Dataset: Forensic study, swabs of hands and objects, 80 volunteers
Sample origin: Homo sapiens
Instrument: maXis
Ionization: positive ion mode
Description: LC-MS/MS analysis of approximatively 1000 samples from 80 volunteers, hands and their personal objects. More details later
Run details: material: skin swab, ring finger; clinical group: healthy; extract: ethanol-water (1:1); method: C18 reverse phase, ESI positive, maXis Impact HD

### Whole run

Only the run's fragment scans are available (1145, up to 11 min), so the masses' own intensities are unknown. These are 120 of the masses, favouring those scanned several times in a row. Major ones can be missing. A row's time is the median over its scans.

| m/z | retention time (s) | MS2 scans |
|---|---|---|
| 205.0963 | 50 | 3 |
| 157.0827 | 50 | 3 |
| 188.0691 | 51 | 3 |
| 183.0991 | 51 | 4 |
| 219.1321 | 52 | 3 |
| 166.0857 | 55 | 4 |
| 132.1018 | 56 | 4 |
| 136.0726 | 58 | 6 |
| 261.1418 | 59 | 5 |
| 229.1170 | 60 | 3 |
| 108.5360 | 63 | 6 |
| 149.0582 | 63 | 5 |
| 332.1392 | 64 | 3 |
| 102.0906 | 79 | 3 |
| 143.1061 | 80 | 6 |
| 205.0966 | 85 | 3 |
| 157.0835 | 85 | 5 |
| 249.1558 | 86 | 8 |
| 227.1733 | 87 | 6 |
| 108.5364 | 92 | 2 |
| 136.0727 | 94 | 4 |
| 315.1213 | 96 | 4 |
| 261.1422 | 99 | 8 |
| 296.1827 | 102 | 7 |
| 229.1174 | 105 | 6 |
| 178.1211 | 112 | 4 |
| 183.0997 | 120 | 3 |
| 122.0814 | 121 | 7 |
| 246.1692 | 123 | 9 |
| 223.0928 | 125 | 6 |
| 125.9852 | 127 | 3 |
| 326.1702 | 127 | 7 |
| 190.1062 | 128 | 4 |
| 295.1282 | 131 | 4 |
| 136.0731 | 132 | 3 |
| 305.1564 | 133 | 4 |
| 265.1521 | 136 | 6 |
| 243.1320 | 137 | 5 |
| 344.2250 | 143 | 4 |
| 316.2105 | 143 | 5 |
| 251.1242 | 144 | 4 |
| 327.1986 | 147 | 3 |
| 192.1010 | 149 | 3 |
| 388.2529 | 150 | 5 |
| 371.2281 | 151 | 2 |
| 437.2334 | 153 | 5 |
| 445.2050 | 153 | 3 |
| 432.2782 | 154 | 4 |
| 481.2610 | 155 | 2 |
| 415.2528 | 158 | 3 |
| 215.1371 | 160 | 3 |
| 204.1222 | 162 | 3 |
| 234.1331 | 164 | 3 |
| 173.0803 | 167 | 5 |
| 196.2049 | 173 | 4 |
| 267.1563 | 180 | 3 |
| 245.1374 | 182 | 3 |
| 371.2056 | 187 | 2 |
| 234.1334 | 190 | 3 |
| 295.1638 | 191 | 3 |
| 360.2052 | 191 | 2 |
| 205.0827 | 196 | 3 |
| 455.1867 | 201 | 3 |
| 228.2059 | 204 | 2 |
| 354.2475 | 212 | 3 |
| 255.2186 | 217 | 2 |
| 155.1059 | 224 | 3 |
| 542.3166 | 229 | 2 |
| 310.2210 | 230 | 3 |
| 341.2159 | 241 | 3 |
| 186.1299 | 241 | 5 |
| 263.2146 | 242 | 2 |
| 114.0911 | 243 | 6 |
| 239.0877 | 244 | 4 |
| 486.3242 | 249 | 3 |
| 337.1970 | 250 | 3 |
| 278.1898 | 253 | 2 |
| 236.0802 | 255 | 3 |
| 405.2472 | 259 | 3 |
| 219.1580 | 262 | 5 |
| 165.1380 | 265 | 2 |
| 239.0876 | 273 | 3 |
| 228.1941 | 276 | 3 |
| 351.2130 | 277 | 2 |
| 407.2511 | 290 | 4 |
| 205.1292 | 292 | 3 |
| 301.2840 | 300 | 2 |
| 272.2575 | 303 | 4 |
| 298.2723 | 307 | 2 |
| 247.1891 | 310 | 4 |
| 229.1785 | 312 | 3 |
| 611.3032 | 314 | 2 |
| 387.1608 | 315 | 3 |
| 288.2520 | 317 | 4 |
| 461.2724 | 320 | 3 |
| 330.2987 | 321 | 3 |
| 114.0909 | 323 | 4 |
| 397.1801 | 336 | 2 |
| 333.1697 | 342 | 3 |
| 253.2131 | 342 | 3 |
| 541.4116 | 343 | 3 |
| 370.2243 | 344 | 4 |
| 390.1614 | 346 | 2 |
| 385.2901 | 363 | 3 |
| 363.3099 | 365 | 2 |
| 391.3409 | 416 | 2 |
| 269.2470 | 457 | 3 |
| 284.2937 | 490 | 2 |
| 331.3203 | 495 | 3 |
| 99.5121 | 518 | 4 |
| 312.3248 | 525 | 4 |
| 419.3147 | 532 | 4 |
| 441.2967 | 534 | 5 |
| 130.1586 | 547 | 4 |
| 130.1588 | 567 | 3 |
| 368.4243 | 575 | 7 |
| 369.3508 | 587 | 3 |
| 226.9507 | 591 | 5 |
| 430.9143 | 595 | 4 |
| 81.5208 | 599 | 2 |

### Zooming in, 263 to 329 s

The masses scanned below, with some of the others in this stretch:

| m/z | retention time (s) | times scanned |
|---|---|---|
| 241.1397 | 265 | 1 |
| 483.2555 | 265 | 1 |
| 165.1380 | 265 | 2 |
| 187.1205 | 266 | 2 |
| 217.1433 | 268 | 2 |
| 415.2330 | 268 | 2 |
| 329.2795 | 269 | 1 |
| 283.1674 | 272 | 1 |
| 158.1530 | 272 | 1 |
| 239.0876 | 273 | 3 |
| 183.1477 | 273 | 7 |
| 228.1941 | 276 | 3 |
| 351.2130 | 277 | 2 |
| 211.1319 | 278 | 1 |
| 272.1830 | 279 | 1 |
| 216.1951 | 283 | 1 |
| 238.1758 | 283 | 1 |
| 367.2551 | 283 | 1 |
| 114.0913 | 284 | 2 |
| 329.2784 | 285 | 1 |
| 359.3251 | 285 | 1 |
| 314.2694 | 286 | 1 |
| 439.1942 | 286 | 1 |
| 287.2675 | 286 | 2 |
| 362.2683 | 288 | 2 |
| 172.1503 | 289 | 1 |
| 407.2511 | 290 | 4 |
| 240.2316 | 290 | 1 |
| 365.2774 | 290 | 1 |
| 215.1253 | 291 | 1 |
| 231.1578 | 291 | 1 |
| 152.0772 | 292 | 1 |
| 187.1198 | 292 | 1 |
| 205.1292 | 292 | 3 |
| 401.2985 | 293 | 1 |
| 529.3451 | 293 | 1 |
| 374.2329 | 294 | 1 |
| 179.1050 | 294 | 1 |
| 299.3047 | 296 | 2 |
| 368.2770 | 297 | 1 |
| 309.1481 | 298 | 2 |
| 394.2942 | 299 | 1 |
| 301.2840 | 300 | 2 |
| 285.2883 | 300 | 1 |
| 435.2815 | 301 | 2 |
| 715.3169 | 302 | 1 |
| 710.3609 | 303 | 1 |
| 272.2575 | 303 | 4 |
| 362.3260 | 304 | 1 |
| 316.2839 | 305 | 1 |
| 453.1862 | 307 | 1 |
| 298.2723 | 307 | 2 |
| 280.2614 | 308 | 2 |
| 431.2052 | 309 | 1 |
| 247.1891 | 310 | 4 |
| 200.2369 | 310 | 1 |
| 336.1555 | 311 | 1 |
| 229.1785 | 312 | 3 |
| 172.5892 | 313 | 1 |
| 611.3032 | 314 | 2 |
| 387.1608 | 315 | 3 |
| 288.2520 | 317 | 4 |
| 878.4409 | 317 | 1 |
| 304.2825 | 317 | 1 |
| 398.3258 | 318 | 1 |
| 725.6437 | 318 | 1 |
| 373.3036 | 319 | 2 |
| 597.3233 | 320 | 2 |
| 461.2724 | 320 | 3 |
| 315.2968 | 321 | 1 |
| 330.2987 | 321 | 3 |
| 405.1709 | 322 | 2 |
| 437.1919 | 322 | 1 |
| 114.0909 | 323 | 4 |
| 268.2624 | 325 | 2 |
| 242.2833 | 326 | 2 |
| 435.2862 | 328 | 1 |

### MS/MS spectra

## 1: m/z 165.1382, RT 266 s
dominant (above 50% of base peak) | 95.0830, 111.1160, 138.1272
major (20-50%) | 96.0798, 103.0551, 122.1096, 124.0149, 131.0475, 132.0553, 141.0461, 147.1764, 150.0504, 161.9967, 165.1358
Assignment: Likely formula C10H16N2 ([M+H]+, ion C10H17N2+). Some main peaks are unassigned, so the spectrum may be mixed.

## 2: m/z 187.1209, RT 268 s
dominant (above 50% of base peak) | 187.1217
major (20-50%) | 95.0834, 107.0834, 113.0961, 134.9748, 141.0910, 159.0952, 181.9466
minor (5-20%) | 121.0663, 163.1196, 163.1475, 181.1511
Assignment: Appears at about the same time as scan 1, and the two masses fit one molecule, C10H16N2, as [M+H]+ there and [M+Na]+ here. Going by this scan only: Small ions: 141.0910 C8H13O2+.

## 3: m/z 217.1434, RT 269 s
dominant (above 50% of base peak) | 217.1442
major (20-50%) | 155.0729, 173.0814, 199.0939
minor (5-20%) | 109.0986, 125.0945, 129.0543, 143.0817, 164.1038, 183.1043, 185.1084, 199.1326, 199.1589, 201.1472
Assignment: Ion formula probably C11H21O4+.

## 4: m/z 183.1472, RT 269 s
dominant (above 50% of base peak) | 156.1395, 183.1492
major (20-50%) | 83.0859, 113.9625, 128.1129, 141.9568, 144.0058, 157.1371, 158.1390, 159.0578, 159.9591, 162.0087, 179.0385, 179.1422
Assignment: Ion formula probably C10H19N2O+. This scan alone may not settle the call. Some main peaks are unassigned, so the spectrum may be mixed.

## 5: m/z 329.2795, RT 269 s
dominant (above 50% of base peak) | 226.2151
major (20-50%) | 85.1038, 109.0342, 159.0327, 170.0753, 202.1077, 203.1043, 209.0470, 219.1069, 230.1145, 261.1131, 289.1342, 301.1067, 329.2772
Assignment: The ion is C18H37N2O3+. This scan alone may not settle the call. Some main peaks are unassigned, so the spectrum may be mixed.

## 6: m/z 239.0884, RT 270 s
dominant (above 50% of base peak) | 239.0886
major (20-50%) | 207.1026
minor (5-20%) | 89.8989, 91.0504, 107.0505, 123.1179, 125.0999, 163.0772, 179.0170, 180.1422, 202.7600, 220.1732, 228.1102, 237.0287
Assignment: Ion formula probably C10H16NaO5+. This ion alone may not settle the call.

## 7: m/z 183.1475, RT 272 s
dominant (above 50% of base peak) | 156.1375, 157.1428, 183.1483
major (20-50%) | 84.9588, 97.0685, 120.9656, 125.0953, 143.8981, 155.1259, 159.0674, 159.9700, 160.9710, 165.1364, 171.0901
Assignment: Ion formula probably C10H19N2O+. This scan alone may not settle the call. Some main peaks are unassigned, so the spectrum may be mixed.

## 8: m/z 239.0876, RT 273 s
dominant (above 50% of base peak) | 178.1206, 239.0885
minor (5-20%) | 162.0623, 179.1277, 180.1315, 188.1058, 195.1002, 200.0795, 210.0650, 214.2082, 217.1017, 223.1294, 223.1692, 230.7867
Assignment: No annotation.

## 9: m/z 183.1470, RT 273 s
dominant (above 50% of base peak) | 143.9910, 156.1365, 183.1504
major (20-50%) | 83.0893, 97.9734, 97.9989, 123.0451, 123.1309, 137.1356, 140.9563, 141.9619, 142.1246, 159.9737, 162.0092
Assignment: Precursor loses HCN to 156.1365.

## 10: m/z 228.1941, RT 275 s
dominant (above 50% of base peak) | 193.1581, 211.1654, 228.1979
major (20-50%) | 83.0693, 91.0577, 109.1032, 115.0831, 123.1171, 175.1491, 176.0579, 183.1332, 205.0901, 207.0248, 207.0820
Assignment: Precursor loses H2O + NH3 to 193.1581.

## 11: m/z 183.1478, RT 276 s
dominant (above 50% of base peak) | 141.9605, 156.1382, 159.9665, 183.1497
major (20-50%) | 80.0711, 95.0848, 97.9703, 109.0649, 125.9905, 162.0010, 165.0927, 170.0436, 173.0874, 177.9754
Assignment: Ion formula probably C10H19N2O+. This scan alone may not settle the call. Some main peaks are unassigned, so the spectrum may be mixed.

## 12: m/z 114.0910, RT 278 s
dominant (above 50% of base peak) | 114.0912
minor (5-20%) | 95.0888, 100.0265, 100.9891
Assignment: The ion is C6H12NO+.

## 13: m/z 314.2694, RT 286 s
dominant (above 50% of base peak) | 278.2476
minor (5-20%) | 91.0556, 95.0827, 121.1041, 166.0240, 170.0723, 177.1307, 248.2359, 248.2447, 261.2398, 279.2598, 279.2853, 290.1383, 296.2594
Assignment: The ion is C18H36NO3+.
Assigned peaks: 248.2359 C17H30N+; 261.2398 C15H33O3+; 278.2476 C18H32NO+; 296.2594 C18H34NO2+

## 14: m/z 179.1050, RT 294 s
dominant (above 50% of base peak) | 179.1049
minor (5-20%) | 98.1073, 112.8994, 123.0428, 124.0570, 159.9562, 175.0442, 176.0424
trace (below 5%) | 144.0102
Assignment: Ion formula probably C11H15O2+. This scan alone may not settle the call.

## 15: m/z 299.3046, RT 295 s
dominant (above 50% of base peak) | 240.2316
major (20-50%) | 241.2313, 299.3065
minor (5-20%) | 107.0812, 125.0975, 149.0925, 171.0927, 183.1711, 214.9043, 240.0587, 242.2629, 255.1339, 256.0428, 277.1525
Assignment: Likely formula C18H38N2O ([M+H]+, ion C18H39N2O+).
Chance of each structure for C18H38N2O [M+H]+: N-[3-(propylamino)propyl]dodecanamide, CCCCCCCCCCCC(=O)NCCCNCCC: 0.15; something else: 0.85
Assigned peaks: 240.2316 C15H30NO+; 299.3065 C18H39N2O+ precursor

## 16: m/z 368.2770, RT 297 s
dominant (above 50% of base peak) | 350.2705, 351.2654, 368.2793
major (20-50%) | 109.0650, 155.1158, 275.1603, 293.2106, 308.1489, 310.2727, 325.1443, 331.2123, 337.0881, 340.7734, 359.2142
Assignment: Ion formula probably C21H38NO4+. Some main peaks are unassigned, so the spectrum may be mixed.

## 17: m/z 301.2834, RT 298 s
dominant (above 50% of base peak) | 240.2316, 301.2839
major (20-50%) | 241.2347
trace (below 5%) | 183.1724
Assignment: [M+H]+ of C17H36N2O2; probably lauramidopropyl dimethylamine oxide, CCCCCCCCCCCC(=O)NCCC[N+](C)(C)[O-] or a near isomer.
Assigned peaks: 240.2316 C15H30NO+; 301.2839 C17H37N2O2+ precursor

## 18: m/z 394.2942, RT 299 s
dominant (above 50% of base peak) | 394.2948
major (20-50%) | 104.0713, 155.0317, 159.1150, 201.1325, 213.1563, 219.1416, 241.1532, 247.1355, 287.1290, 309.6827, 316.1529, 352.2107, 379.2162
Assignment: Ion formula probably C23H40NO4+. Some main peaks are unassigned, so the spectrum may be mixed.

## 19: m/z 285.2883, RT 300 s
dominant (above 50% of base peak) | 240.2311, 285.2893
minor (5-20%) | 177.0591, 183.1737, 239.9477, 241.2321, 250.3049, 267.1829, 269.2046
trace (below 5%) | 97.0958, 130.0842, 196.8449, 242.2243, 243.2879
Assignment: Ion formula probably C17H37N2O+. This scan alone may not settle the call.
Chance of each structure for C17H36N2O [M+H]+: N-[2-(dimethylamino)ethyl]tridecanamide, CCCCCCCCCCCCC(=O)NCCN(C)C: 0.12; N-[3-(Dimethylamino)propyl]dodecanamide, CCCCCCCCCCCC(=O)NCCCN(C)C: 0.09; something else: 0.79
Assigned peaks: 183.1737 C12H23O+; 240.2311 C15H30NO+; 285.2893 C17H37N2O+ precursor

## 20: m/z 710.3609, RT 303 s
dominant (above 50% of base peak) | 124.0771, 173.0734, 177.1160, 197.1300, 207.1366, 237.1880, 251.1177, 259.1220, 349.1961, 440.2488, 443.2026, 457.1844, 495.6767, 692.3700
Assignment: Best formula C40H45F2N7O3 as [M+H]+; not identified further.
Assigned peaks: 124.0771 C4H11FNO2+; 173.0734 C4H11F2N2O3+; 197.1300 C7H18FN2O3+; 237.1880 C10H23F2N4+

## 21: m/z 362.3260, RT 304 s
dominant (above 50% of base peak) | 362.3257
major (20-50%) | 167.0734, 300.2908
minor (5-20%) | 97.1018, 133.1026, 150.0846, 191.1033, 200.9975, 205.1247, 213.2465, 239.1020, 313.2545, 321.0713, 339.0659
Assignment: Ion formula probably C20H44NO4+. This scan alone may not settle the call. Some main peaks are unassigned, so the spectrum may be mixed.

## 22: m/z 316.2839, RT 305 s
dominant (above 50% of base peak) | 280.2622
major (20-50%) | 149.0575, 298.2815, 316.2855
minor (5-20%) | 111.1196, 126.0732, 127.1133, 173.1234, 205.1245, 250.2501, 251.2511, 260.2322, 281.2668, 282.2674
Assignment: Ion formula probably C18H38NO3+. Some main peaks are unassigned, so the spectrum may be mixed.

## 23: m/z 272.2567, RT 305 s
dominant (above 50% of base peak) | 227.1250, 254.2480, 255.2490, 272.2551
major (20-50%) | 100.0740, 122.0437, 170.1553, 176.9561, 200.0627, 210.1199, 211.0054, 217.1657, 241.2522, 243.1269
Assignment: No annotation.

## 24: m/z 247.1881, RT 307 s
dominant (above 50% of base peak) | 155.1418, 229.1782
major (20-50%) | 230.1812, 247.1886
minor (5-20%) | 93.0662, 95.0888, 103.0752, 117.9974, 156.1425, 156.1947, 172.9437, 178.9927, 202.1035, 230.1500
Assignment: Tentatively the lipid MG 10:0 (C13H26O4, [M+H]+). This scan alone may not settle the call.
Assigned peaks: 103.0752 C5H11O2+; 155.1418 C10H19O+; 229.1782 C13H25O3+; 247.1886 C13H27O4+ precursor

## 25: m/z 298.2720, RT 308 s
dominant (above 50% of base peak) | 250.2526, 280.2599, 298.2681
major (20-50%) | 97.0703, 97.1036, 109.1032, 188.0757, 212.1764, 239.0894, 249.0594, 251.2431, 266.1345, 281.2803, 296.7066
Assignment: Unassigned.

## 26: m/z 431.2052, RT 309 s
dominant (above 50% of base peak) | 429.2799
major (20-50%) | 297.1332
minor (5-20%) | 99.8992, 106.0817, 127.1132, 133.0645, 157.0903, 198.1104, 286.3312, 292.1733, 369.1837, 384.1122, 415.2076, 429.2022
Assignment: Ion formula probably C24H31O7+. This scan alone may not settle the call. Some main peaks are unassigned, so the spectrum may be mixed.

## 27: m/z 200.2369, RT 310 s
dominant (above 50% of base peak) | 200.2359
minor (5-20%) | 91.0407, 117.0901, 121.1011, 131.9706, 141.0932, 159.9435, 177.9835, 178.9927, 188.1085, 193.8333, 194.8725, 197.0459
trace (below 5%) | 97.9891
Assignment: Ion formula probably C13H30N+.

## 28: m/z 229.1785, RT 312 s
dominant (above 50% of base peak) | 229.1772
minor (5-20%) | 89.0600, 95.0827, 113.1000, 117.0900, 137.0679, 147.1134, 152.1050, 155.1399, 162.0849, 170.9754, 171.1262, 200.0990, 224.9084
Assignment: Ion formula probably C13H25O3+. This scan alone may not settle the call.

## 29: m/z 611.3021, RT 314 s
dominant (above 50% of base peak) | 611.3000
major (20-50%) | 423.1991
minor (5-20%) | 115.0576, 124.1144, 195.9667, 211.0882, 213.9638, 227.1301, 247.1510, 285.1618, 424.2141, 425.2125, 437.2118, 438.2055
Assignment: The ion is C29H48NaO12+. This ion alone may not settle the call.

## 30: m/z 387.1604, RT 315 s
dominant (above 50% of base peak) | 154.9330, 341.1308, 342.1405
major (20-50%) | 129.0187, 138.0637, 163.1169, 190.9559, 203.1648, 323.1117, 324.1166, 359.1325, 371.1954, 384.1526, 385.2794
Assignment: Precursor loses CH3NO to 342.1405. Small ions: 129.0187 C5H5O4+.

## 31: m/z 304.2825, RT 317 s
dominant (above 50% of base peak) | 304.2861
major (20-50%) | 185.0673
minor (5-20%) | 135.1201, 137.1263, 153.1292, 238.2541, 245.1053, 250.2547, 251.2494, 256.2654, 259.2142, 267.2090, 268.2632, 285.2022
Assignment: Ion formula probably C17H38NO3+. This scan alone may not settle the call. Some main peaks are unassigned, so the spectrum may be mixed.

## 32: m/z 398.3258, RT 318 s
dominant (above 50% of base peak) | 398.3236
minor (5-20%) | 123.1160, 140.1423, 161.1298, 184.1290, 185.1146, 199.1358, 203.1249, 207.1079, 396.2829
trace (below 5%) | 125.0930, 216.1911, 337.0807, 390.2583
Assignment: Ion formula probably C23H44NO4+.

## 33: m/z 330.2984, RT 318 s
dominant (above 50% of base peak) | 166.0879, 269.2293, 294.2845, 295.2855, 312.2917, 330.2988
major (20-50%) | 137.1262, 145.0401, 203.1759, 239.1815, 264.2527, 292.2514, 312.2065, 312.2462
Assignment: Ion formula probably C19H40NO3+. Some main peaks are unassigned, so the spectrum may be mixed.

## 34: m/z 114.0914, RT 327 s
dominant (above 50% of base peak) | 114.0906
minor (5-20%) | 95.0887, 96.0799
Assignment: Likely formula C6H11NO ([M+H]+, ion C6H12NO+).
Assigned peaks: 96.0799 C6H10N+; 114.0906 C6H12NO+ precursor

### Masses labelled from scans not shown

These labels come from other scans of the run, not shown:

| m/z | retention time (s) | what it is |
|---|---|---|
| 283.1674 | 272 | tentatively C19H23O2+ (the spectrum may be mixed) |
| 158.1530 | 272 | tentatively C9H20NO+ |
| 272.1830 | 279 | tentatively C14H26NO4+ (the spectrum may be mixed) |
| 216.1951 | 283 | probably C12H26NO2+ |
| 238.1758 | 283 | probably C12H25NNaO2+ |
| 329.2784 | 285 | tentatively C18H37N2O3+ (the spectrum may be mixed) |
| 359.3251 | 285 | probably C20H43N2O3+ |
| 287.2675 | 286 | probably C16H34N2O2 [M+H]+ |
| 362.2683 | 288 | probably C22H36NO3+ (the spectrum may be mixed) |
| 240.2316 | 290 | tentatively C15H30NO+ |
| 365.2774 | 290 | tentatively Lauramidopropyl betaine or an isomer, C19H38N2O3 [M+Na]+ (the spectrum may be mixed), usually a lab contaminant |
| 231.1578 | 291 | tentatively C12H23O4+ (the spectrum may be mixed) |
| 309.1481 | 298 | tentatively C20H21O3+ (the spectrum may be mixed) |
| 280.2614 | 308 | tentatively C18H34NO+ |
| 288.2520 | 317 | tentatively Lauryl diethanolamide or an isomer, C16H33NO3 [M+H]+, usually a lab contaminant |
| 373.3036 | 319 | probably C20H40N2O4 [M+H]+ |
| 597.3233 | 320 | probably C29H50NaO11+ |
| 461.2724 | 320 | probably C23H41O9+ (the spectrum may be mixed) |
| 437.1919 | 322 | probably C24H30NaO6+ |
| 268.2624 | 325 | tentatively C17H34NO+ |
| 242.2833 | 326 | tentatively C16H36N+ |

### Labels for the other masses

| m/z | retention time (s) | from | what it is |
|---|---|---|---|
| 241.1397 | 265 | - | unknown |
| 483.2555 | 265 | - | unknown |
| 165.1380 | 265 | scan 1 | probably C10H16N2 [M+H]+ (the spectrum may be mixed) |
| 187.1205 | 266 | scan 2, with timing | probably [M+Na]+ of the molecule that gives 165.1380 (C10H16N2) |
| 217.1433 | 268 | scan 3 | tentatively C11H21O4+ |
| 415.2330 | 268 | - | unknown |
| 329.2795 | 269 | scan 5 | probably C18H37N2O3+ (the spectrum may be mixed) |
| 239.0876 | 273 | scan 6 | tentatively C10H16NaO5+ |
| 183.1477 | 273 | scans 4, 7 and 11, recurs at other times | tentatively C10H19N2O+ (the spectrum may be mixed) (perhaps background, or a peak's tail) |
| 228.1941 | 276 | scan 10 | unknown |
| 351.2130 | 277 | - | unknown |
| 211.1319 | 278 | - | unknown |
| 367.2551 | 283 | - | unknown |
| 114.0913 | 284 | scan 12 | probably C6H12NO+ |
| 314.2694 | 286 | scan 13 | C18H36NO3+ |
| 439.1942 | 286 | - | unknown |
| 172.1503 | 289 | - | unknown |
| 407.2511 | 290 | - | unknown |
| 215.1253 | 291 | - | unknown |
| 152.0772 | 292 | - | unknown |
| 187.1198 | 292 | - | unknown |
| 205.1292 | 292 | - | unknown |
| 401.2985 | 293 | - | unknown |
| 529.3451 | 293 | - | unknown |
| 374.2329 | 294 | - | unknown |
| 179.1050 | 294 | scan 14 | tentatively C11H15O2+ |
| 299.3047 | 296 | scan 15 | probably C18H38N2O [M+H]+ |
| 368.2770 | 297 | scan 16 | tentatively C21H38NO4+ (the spectrum may be mixed) |
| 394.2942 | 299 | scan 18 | tentatively C23H40NO4+ (the spectrum may be mixed) |
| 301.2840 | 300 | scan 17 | likely lauramidopropyl dimethylamine oxide or an isomer, C17H36N2O2 [M+H]+, usually a lab contaminant |
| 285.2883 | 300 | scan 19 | tentatively C17H37N2O+ |
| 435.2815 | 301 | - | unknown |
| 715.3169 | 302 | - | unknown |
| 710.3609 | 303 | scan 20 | probably C40H45F2N7O3 [M+H]+ |
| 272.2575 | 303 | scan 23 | unknown |
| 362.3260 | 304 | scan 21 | tentatively C20H44NO4+ (the spectrum may be mixed) |
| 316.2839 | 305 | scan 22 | tentatively C18H38NO3+ (the spectrum may be mixed) |
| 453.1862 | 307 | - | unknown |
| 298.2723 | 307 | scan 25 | unknown |
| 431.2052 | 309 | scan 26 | tentatively C24H31O7+ (the spectrum may be mixed) |
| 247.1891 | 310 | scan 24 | tentatively MG 10:0, C13H26O4 [M+H]+ |
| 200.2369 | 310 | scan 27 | tentatively C13H30N+ |
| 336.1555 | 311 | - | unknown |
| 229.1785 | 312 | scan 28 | tentatively C13H25O3+ |
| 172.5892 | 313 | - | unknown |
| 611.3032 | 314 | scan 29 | probably C29H48NaO12+ |
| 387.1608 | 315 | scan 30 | unknown |
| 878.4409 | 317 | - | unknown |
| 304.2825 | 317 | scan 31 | tentatively C17H38NO3+ (the spectrum may be mixed) |
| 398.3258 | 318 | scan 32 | tentatively C23H44NO4+ |
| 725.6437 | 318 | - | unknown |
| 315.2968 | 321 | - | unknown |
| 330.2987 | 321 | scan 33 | tentatively C19H40NO3+ (the spectrum may be mixed) |
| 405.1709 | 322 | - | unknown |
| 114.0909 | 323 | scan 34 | probably C6H11NO [M+H]+ |
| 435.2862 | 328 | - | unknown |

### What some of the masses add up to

- At 265 s, 2 masses probably come from one molecule, C10H16N2: 165.1380 [M+H]+ and 187.1205 [M+Na]+.